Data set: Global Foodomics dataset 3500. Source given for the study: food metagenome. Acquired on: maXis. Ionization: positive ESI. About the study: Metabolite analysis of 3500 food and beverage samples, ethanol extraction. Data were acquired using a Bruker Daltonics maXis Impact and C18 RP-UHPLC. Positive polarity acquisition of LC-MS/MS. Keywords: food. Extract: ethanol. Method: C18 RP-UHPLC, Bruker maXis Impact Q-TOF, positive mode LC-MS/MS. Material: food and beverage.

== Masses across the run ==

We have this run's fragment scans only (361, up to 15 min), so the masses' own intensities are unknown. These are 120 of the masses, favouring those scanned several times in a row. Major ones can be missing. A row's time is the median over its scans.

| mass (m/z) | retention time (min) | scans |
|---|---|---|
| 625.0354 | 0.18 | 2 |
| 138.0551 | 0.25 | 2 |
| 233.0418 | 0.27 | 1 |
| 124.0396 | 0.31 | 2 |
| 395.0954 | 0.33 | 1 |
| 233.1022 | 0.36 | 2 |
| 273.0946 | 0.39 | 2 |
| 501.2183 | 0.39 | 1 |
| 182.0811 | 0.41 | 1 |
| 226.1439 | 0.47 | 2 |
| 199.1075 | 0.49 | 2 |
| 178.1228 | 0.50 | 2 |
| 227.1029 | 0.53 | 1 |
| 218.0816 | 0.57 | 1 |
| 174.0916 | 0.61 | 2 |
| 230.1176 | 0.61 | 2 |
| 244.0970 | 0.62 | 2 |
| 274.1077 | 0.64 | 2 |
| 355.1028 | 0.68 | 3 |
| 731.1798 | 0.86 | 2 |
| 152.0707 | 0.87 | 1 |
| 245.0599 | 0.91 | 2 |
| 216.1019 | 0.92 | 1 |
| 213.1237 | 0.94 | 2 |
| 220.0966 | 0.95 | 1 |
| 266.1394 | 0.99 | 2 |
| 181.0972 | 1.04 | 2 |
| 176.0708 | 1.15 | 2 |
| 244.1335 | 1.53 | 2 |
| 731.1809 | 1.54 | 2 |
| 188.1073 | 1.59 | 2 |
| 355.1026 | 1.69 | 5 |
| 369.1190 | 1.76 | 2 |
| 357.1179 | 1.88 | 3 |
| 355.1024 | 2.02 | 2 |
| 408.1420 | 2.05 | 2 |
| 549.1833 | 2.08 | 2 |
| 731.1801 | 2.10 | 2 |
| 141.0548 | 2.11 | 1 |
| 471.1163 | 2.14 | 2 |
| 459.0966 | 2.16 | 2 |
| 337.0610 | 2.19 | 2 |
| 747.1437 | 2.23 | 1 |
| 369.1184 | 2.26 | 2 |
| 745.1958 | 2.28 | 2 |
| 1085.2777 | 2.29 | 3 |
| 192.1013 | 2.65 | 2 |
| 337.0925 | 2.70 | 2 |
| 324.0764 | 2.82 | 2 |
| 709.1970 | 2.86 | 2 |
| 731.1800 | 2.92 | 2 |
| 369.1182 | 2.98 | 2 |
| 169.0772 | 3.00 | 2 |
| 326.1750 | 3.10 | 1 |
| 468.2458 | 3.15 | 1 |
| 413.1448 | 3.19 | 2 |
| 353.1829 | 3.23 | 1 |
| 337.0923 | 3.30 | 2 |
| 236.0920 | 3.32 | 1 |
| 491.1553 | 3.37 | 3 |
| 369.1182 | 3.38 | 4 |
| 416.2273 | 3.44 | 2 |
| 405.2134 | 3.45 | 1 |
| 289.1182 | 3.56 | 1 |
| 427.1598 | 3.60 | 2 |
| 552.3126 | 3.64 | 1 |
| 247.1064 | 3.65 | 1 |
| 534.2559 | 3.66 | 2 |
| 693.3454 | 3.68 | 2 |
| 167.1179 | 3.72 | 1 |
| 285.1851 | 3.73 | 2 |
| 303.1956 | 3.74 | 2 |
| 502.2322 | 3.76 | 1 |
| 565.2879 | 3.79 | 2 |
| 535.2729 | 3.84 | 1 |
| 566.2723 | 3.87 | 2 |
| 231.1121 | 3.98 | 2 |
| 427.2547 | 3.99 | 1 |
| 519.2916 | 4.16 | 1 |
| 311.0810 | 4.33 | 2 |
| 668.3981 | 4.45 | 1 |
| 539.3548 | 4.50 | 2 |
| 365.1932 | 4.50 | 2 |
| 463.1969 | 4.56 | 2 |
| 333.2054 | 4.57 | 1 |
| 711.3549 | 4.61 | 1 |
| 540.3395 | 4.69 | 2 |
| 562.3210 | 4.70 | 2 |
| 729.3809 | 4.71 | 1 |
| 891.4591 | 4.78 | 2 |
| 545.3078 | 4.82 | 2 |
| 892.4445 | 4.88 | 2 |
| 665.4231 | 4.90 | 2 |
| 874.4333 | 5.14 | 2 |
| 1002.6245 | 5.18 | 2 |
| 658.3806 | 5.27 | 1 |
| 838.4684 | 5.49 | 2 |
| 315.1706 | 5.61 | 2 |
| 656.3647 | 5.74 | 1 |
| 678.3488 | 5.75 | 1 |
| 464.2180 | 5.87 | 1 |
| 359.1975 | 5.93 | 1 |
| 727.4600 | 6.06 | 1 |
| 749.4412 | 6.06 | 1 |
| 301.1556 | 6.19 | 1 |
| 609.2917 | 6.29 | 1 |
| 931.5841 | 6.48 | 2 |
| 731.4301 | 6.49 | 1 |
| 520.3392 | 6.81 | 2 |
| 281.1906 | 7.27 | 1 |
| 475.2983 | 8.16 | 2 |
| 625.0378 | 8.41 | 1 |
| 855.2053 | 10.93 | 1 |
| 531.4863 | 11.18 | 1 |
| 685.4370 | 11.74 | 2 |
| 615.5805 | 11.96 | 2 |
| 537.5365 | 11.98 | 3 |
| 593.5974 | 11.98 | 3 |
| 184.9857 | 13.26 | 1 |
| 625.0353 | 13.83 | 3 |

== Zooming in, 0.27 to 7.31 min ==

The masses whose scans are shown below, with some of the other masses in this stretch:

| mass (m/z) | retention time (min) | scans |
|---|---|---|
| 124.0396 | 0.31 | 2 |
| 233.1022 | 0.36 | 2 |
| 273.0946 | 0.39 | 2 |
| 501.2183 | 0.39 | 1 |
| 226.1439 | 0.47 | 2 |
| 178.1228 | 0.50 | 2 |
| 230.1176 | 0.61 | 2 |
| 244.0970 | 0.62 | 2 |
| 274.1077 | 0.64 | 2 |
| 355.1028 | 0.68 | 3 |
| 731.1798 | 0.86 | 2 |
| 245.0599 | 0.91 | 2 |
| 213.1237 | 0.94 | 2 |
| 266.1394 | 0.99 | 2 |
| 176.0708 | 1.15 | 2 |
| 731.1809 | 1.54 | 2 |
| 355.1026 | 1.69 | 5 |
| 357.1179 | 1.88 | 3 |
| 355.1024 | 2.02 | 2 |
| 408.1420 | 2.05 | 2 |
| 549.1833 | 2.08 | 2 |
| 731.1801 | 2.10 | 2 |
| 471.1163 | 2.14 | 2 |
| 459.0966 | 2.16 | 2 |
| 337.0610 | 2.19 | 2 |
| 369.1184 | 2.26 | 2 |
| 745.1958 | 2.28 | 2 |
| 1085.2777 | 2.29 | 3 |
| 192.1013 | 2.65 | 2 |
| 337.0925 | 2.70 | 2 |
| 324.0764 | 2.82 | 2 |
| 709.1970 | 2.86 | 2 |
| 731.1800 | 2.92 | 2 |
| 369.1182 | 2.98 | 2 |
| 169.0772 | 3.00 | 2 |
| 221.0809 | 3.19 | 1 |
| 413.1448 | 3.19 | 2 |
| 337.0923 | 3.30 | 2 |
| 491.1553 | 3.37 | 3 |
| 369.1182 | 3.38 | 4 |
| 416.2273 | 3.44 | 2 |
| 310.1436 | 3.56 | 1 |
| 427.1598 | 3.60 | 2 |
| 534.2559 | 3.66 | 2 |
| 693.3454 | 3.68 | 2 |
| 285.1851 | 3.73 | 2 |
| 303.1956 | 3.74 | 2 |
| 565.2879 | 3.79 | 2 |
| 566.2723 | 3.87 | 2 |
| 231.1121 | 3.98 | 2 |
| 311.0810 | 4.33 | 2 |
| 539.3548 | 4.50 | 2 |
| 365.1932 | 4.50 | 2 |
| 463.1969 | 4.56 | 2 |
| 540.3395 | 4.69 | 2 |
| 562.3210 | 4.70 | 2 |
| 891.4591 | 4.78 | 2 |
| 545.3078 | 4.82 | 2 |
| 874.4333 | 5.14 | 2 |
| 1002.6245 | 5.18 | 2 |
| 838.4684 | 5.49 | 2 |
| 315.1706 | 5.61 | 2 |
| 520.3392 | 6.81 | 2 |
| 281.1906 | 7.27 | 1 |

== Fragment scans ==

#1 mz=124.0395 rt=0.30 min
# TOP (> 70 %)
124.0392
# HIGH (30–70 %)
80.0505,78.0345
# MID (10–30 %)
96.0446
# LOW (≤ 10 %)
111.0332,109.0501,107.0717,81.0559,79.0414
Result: [M+H]+ of C6H5NO2, probably nicotinic acid, O=C(O)c1cccnc1. Likely class: Pyridines and derivatives. This scan alone may not settle the call.
Structure candidates for C6H5NO2 [M+H]+, most likely first:
  nicotinic acid, O=C(O)c1cccnc1: 79%
  1,4-dihydrofuro[3,4-b]pyrrol-6-one, O=C1OCc2cc[nH]c21: 4%
  something else: 17%
Annotated peaks:
  78.0345: C5H4N+
  79.0414: C5H5N+•
  80.0505: C5H6N+
  96.0446: C5H6NO+
  124.0392: precursor

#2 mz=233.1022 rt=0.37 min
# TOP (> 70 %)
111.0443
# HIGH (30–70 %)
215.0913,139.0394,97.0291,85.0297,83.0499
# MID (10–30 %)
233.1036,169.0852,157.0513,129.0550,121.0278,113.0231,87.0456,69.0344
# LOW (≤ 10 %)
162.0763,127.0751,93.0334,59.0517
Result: Likely formula C10H16O6 ([M+H]+, ion C10H17O6+).
Structure candidates for C10H16O6 [M+H]+, most likely first:
  CC(O)C1OC(=O)C(O)C2OC(C)(C)OC12: 7%
  CC1(C)OC2CC(O)(C(=O)O)CC(O)C2O1 (in silico): 4%
  something else: 89%
Annotated peaks:
  69.0344: C4H5O+
  83.0499: C5H7O+
  93.0334: C6H5O+
  97.0291: C5H5O2+
  111.0443: C6H7O2+
  113.0231: C5H5O3+
  121.0278: C7H5O2+
  127.0751: C7H11O2+
  129.0550: C6H9O3+
  139.0394: C7H7O3+
  169.0852: C9H13O3+
  215.0913: C10H15O5+
  233.1036: precursor

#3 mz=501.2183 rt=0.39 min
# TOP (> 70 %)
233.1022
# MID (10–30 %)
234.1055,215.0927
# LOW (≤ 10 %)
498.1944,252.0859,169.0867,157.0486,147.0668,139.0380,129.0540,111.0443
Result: Fragments with one fitting formula: 147.0668 C7H7N4+, 111.0443 C6H7O2+.

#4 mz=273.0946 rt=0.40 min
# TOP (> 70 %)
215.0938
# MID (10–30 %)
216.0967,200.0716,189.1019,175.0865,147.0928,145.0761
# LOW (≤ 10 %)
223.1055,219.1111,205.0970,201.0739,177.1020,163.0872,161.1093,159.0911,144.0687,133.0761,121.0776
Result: Fragments with one fitting formula: 145.0761 C9H9N2+, 133.0761 C8H9N2+.

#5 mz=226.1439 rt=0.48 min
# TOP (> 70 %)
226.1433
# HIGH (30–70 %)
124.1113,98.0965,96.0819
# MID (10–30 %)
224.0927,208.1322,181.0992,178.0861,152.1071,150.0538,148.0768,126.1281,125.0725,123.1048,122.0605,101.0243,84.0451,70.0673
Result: Ion formula probably C12H20NO3+. Another ion of the same compound would help confirm this.
Annotated peaks:
  84.0451: C4H6NO+
  96.0819: C6H10N+
  98.0965: C6H12N+
  101.0243: C4H5O3+
  122.0605: C7H8NO+
  126.1281: C8H16N+
  148.0768: C9H10NO+
  152.1071: C9H14NO+
  178.0861: C10H12NO2+
  226.1433: precursor

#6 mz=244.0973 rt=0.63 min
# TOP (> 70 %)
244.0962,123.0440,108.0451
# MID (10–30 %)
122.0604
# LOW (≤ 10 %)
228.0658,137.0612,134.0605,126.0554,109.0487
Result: Likely formula C14H13NO3 ([M+H]+, ion C14H14NO3+).
Annotated peaks:
  108.0451: C6H6NO+
  122.0604: C7H8NO+
  123.0440: C7H7O2+
  126.0554: C6H8NO2+
  134.0605: C8H8NO+
  228.0658: C13H10NO3+
  244.0962: precursor

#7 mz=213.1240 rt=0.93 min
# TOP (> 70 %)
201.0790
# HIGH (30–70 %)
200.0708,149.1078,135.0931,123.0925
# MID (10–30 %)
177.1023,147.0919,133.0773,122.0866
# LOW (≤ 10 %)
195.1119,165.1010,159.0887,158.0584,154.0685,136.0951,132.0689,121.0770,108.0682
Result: Ion formula C10H17N2O3+; adduct and structure open. This scan alone may not settle the call.

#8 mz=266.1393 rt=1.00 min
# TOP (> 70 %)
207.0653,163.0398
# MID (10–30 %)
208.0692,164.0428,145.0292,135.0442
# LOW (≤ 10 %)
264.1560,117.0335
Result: [M]+ of C14H20NO4; best candidate, uncertain: Caffeoylcholine, C[N+](C)(C)CCOC(=O)C=Cc1ccc(O)c(O)c1.
Structure candidates for C14H20NO4 [M]+, most likely first:
  Caffeoylcholine, C[N+](C)(C)CCOC(=O)C=Cc1ccc(O)c(O)c1: 69%
  something else: 31%
Annotated peaks:
  117.0335: C8H5O+
  135.0442: C8H7O2+
  145.0292: C9H5O2+
  163.0398: C9H7O3+
  207.0653: C11H11O4+

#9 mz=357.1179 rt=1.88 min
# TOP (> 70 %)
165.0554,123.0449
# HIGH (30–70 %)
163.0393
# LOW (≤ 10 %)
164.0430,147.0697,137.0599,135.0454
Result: Tentatively O=C(CCc1ccc(O)c(O)c1)OC1CC(O)(C(=O)O)CC(O)C1O or a related isomer (C16H20O9, [M+H]+). Likely class: Organooxygen compounds.
Structure candidates for C16H20O9 [M+H]+, most likely first:
  O=C(CCc1ccc(O)c(O)c1)OC1CC(O)(C(=O)O)CC(O)C1O: 36%
  O=C(CCc1ccc(O)c(O)c1)OC1C(O)CC(O)(C(=O)O)CC1O (in silico): 3%
  something else: 61%
Annotated peaks:
  123.0449: C7H7O2+
  137.0599: C8H9O2+
  163.0393: C9H7O3+
  165.0554: C9H9O3+

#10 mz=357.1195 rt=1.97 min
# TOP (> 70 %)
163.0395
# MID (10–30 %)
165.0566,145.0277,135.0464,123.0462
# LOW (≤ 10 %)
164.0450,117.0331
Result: Ion formula probably C16H21O9+. This scan alone may not settle the call.
Structure candidates for C16H20O9 [M+H]+, most likely first:
  O=C(CCc1ccc(O)c(O)c1)OC1CC(O)(C(=O)O)CC(O)C1O: 23%
  something else: 77%
Annotated peaks:
  117.0331: C8H5O+
  145.0277: C9H5O2+
  163.0395: C9H7O3+

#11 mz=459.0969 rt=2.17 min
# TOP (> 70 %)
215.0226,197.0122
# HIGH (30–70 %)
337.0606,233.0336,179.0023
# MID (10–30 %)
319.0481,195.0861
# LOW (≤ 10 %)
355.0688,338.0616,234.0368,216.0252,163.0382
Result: Tentative formulas, best first: C20H19N4O7S+ 0.11.

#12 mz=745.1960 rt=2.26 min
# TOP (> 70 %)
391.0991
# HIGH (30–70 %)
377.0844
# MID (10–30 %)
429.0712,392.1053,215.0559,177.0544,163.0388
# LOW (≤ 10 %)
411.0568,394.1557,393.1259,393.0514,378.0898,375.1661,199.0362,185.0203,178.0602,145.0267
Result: Likely formula C33H38O18 ([M+Na]+, ion C33H38NaO18+).

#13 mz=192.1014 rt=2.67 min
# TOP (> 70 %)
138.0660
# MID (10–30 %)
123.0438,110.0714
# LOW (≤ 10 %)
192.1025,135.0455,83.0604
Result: Fragments with one fitting formula: 138.0660 C6H8N3O+, 123.0438 C7H7O2+, 83.0604 C4H7N2+.

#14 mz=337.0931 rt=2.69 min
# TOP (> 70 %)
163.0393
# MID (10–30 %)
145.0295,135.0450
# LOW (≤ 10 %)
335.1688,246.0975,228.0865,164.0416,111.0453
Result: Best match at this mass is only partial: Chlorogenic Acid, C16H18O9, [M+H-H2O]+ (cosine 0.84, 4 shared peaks).

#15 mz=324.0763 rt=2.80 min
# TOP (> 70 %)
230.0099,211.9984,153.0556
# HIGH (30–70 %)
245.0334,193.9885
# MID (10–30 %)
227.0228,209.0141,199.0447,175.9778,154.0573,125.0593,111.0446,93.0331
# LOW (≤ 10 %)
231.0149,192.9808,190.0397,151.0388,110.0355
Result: Fragments with one fitting formula: 151.0388 C8H7O3+, 111.0446 C6H7O2+.

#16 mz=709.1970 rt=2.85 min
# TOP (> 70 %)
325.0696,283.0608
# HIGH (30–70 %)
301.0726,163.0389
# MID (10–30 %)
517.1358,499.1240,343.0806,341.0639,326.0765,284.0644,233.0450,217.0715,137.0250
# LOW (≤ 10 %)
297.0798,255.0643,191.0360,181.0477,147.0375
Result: Likely formula C32H36O18 ([M+H]+, ion C32H37O18+).
Annotated peaks:
  163.0389: C9H7O3+
  217.0715: C9H13O6+
  233.0450: C12H9O5+
  283.0608: C16H11O5+
  499.1240: C25H23O11+
  517.1358: C25H25O12+

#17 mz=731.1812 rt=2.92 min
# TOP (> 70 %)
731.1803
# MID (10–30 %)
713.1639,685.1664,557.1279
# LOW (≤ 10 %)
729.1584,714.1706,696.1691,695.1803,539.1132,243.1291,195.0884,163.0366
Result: Elutes with scan 16, and the two masses fit one molecule, C32H36O18, as [M+H]+ there and [M+Na]+ here. That would make the ion C32H36NaO18+.

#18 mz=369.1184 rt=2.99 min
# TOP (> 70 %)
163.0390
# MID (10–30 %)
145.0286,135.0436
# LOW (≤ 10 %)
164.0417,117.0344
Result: Likely formula C17H20O9 ([M+H]+, ion C17H21O9+). Likely class: Cinnamic acids and derivatives.
Annotated peaks:
  117.0344: C8H5O+
  135.0436: C8H7O2+
  145.0286: C9H5O2+
  163.0390: C9H7O3+

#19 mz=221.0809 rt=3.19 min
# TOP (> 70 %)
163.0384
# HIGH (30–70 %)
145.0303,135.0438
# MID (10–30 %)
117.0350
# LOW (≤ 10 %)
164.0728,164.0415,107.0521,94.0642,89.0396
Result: Tentatively COc1cc(C=CC(=O)OCCO)ccc1O or a related isomer (C12H14O5, [M+H-H2O]+). This scan alone may not settle the call.
Structure candidates for C12H14O5 [M+H-H2O]+, most likely first:
  COc1cc(C=CC(=O)OCCO)ccc1O: 38%
  something else: 62%
Annotated peaks:
  89.0396: C7H5+
  135.0438: C8H7O2+
  163.0384: C9H7O3+

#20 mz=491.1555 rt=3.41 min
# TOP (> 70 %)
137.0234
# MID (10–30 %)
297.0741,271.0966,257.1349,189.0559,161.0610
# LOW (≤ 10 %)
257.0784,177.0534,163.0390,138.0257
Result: Likely formula C24H26O11 ([M+H]+, ion C24H27O11+). This scan alone may not settle the call.
Structure candidates for C24H26O11 [M+H]+, most likely first:
  CC(O)C(=O)OCC1OC(Oc2ccc(C3CC(=O)c4ccc(O)cc4O3)cc2)C(O)C(O)C1O: 28%
  something else: 72%
Annotated peaks:
  137.0234: C7H5O3+
  163.0390: C9H7O3+
  189.0559: C11H9O3+
  271.0966: C16H15O4+

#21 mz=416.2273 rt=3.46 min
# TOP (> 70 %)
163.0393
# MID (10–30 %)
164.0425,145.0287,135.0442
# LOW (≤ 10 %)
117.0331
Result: Ion formula probably C20H34NO8+. This scan alone may not settle the call.
Annotated peaks:
  117.0331: C8H5O+
  135.0442: C8H7O2+
  145.0287: C9H5O2+
  163.0393: C9H7O3+

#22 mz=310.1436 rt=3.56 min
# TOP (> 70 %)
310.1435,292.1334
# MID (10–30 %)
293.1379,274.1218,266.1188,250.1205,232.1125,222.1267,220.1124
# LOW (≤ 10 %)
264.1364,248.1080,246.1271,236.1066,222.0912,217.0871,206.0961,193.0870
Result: Losses from the precursor: H2O to 292.1334, 2 H2O to 274.1218. Tentative formulas, best first: C19H20NO3+ 0.93. The first would be C19H19NO3 as [M+H]+. Under C19H20NO3+: assigned product ions: 292.1334 C19H18NO2+, 266.1188 C17H16NO2+, 248.1080 C17H14NO+, 246.1271 C18H16N+, 236.1066 C16H14NO+, 232.1125 C17H14N+, 222.0912 C15H12NO+, 220.1124 C16H14N+, 217.0871 C13H13O3+, 206.0961 C15H12N+, 193.0870 C11H13O3+.

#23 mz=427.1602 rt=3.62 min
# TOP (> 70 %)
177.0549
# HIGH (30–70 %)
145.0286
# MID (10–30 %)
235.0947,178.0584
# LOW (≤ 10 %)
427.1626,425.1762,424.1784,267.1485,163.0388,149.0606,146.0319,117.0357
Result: Ion formula C20H27O10+; adduct and structure open. This scan alone may not settle the call.
Structure candidates for C20H28O11 [M+H-H2O]+, most likely first:
  CC(O)(CC(=O)O)CC(=O)OCC1OC(Oc2ccc(CCO)cc2)C(O)C(O)C1O: 19%
  something else: 81%
Annotated peaks:
  145.0286: C9H5O2+
  149.0606: C9H9O2+
  163.0388: C9H7O3+
  177.0549: C10H9O3+
  427.1626: precursor

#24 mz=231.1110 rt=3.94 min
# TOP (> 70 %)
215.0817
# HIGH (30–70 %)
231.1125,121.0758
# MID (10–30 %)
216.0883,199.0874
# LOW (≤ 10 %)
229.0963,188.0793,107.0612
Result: Ion formula probably C11H16N2NaO2+. Another ion of the same compound would help confirm this. Some main peaks are unassigned, so the spectrum may be mixed.

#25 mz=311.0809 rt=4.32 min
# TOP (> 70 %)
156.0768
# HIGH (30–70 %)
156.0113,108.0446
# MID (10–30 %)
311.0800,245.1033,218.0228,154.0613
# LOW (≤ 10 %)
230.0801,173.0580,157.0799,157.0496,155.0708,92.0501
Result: [M+H]+ of C12H14N4O4S, probably Sulfadimethoxine, COc1cc(NS(=O)(=O)c2ccc(N)cc2)nc(OC)n1. Likely class: Benzene and substituted derivatives.
Structure candidates for C12H14N4O4S [M+H]+, most likely first:
  Sulfadimethoxine, COc1cc(NS(=O)(=O)c2ccc(N)cc2)nc(OC)n1: 78%
  sulphamoprine, COc1cc(OC)nc(NS(=O)(=O)c2ccc(N)cc2)n1: 9%
  Sulfadoxine, COc1ncnc(NS(=O)(=O)c2ccc(N)cc2)c1OC: 5%
  something else: 8%
Annotated peaks:
  92.0501: C6H6N+ (piece *c1ccc(N)cc1)
  108.0446: C6H6NO+
  154.0613: C6H8N3O2+ (piece *Nc1cc(OC)nc(OC)n1)
  155.0708: C8H11O3+
  156.0113: C6H6NO2S+ (piece *S(=O)(=O)c1ccc(N)cc1)
  156.0768: C6H10N3O2+ (piece *Nc1cc(OC)nc(OC)n1)
  157.0496: C7H9O4+
  218.0228: C6H8N3O4S+ (piece *S(=O)(=O)Nc1cc(OC)nc(OC)n1)
  245.1033: C12H13N4O2+
  311.0800: precursor

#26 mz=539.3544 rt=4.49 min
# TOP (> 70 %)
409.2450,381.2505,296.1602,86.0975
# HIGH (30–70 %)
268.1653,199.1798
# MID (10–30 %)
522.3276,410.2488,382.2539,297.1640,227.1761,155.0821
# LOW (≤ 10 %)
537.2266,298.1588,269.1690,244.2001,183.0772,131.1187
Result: Losses from the precursor: NH3 to 522.3276. Fragments with one fitting formula: 155.0821 C7H11N2O2+.

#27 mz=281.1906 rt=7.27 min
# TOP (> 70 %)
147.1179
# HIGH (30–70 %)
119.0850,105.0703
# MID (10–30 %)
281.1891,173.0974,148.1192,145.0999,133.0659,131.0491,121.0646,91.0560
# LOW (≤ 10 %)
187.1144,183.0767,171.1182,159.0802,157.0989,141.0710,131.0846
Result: Fragments with one fitting formula: 159.0802 C11H11O+, 131.0491 C9H7O+, 121.0646 C8H9O+, 105.0703 C8H9+.

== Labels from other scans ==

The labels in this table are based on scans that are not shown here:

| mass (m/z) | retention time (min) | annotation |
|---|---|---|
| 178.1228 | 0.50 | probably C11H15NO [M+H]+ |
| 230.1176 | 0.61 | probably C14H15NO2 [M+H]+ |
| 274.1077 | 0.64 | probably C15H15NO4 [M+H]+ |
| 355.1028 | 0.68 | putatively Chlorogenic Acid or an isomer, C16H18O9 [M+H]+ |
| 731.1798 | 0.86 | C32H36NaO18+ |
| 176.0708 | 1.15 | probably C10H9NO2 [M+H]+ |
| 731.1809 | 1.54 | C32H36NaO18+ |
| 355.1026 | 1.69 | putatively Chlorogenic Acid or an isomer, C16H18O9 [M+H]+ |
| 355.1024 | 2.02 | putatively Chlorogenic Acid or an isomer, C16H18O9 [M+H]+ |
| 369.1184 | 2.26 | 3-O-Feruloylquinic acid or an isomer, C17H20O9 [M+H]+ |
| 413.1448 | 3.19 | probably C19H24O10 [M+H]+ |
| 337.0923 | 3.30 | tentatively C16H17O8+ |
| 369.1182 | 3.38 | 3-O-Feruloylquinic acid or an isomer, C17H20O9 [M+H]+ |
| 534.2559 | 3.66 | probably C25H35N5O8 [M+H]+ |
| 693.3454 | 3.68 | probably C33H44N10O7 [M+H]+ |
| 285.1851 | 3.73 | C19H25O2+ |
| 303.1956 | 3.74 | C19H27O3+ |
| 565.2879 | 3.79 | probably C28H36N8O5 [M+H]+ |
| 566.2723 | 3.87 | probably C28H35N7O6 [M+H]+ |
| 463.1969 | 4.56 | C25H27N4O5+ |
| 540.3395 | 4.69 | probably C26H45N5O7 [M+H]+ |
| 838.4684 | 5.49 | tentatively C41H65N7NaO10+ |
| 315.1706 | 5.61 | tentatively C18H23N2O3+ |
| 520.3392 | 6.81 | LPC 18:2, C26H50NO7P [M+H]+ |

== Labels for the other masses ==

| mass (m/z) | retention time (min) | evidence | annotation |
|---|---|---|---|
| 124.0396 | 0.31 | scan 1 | likely nicotinic acid, C6H5NO2 [M+H]+ |
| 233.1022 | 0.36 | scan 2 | probably C10H16O6 [M+H]+ |
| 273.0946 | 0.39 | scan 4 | no label |
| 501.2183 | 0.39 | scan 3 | no label |
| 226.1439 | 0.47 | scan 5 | tentatively C12H20NO3+ |
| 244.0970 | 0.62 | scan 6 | probably C14H13NO3 [M+H]+ |
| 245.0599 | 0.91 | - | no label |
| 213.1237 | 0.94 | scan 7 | probably C10H17N2O3+ |
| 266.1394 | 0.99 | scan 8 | tentatively Caffeoylcholine, C14H20NO4 [M]+ |
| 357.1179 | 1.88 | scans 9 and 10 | tentatively O=C(CCc1ccc(O)c(O)c1)OC1CC(O)(C(=O)O)CC(O)C1O or an isomer, C16H20O9 [M+H]+ |
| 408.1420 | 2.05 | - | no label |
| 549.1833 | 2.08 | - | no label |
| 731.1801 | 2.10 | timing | probably [2M+Na]+ of the molecule that gives 355.1024 (putatively Chlorogenic Acid or an isomer) |
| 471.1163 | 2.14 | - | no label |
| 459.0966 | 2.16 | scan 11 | no label |
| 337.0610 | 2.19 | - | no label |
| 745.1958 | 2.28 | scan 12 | probably C33H38O18 [M+Na]+ |
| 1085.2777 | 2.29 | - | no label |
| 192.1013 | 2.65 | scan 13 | no label |
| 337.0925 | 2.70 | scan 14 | no label |
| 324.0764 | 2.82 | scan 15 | no label |
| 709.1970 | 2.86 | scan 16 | probably C32H36O18 [M+H]+ |
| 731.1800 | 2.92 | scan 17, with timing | probably [M+Na]+ of the molecule that gives 709.1970 (C32H36O18) |
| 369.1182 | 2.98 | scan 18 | probably C17H20O9 [M+H]+ |
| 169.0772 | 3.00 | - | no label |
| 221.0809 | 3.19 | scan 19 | tentatively COc1cc(C=CC(=O)OCCO)ccc1O or an isomer, C12H14O5 [M+H-H2O]+ |
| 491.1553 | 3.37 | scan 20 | probably C24H26O11 [M+H]+ |
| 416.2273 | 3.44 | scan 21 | tentatively C20H34NO8+ |
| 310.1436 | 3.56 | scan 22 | no label |
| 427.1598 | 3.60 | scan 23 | probably C20H27O10+ |
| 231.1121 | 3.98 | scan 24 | tentatively C11H16N2NaO2+ (the spectrum may be mixed) |
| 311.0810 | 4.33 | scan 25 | likely Sulfadimethoxine, C12H14N4O4S [M+H]+, often an added standard |
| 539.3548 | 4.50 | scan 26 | no label |
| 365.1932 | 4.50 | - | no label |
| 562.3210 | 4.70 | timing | probably [M+Na]+ of the molecule that gives 540.3395 (C26H45N5O7) |
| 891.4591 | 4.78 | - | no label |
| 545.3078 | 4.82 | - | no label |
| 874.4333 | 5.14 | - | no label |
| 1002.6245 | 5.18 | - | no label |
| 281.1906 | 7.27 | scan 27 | no label |

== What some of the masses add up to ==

- At 2.02 min, 2 masses probably come from one molecule, putatively Chlorogenic Acid or an isomer (C16H18O9): 355.1024 [M+H]+ and 731.1801 [2M+Na]+.
- At 2.86 min, 2 masses probably come from one molecule, C32H36O18: 709.1970 [M+H]+ and 731.1800 [M+Na]+.
- At 4.69 min, 2 masses probably come from one molecule, C26H45N5O7: 540.3395 [M+H]+ and 562.3210 [M+Na]+.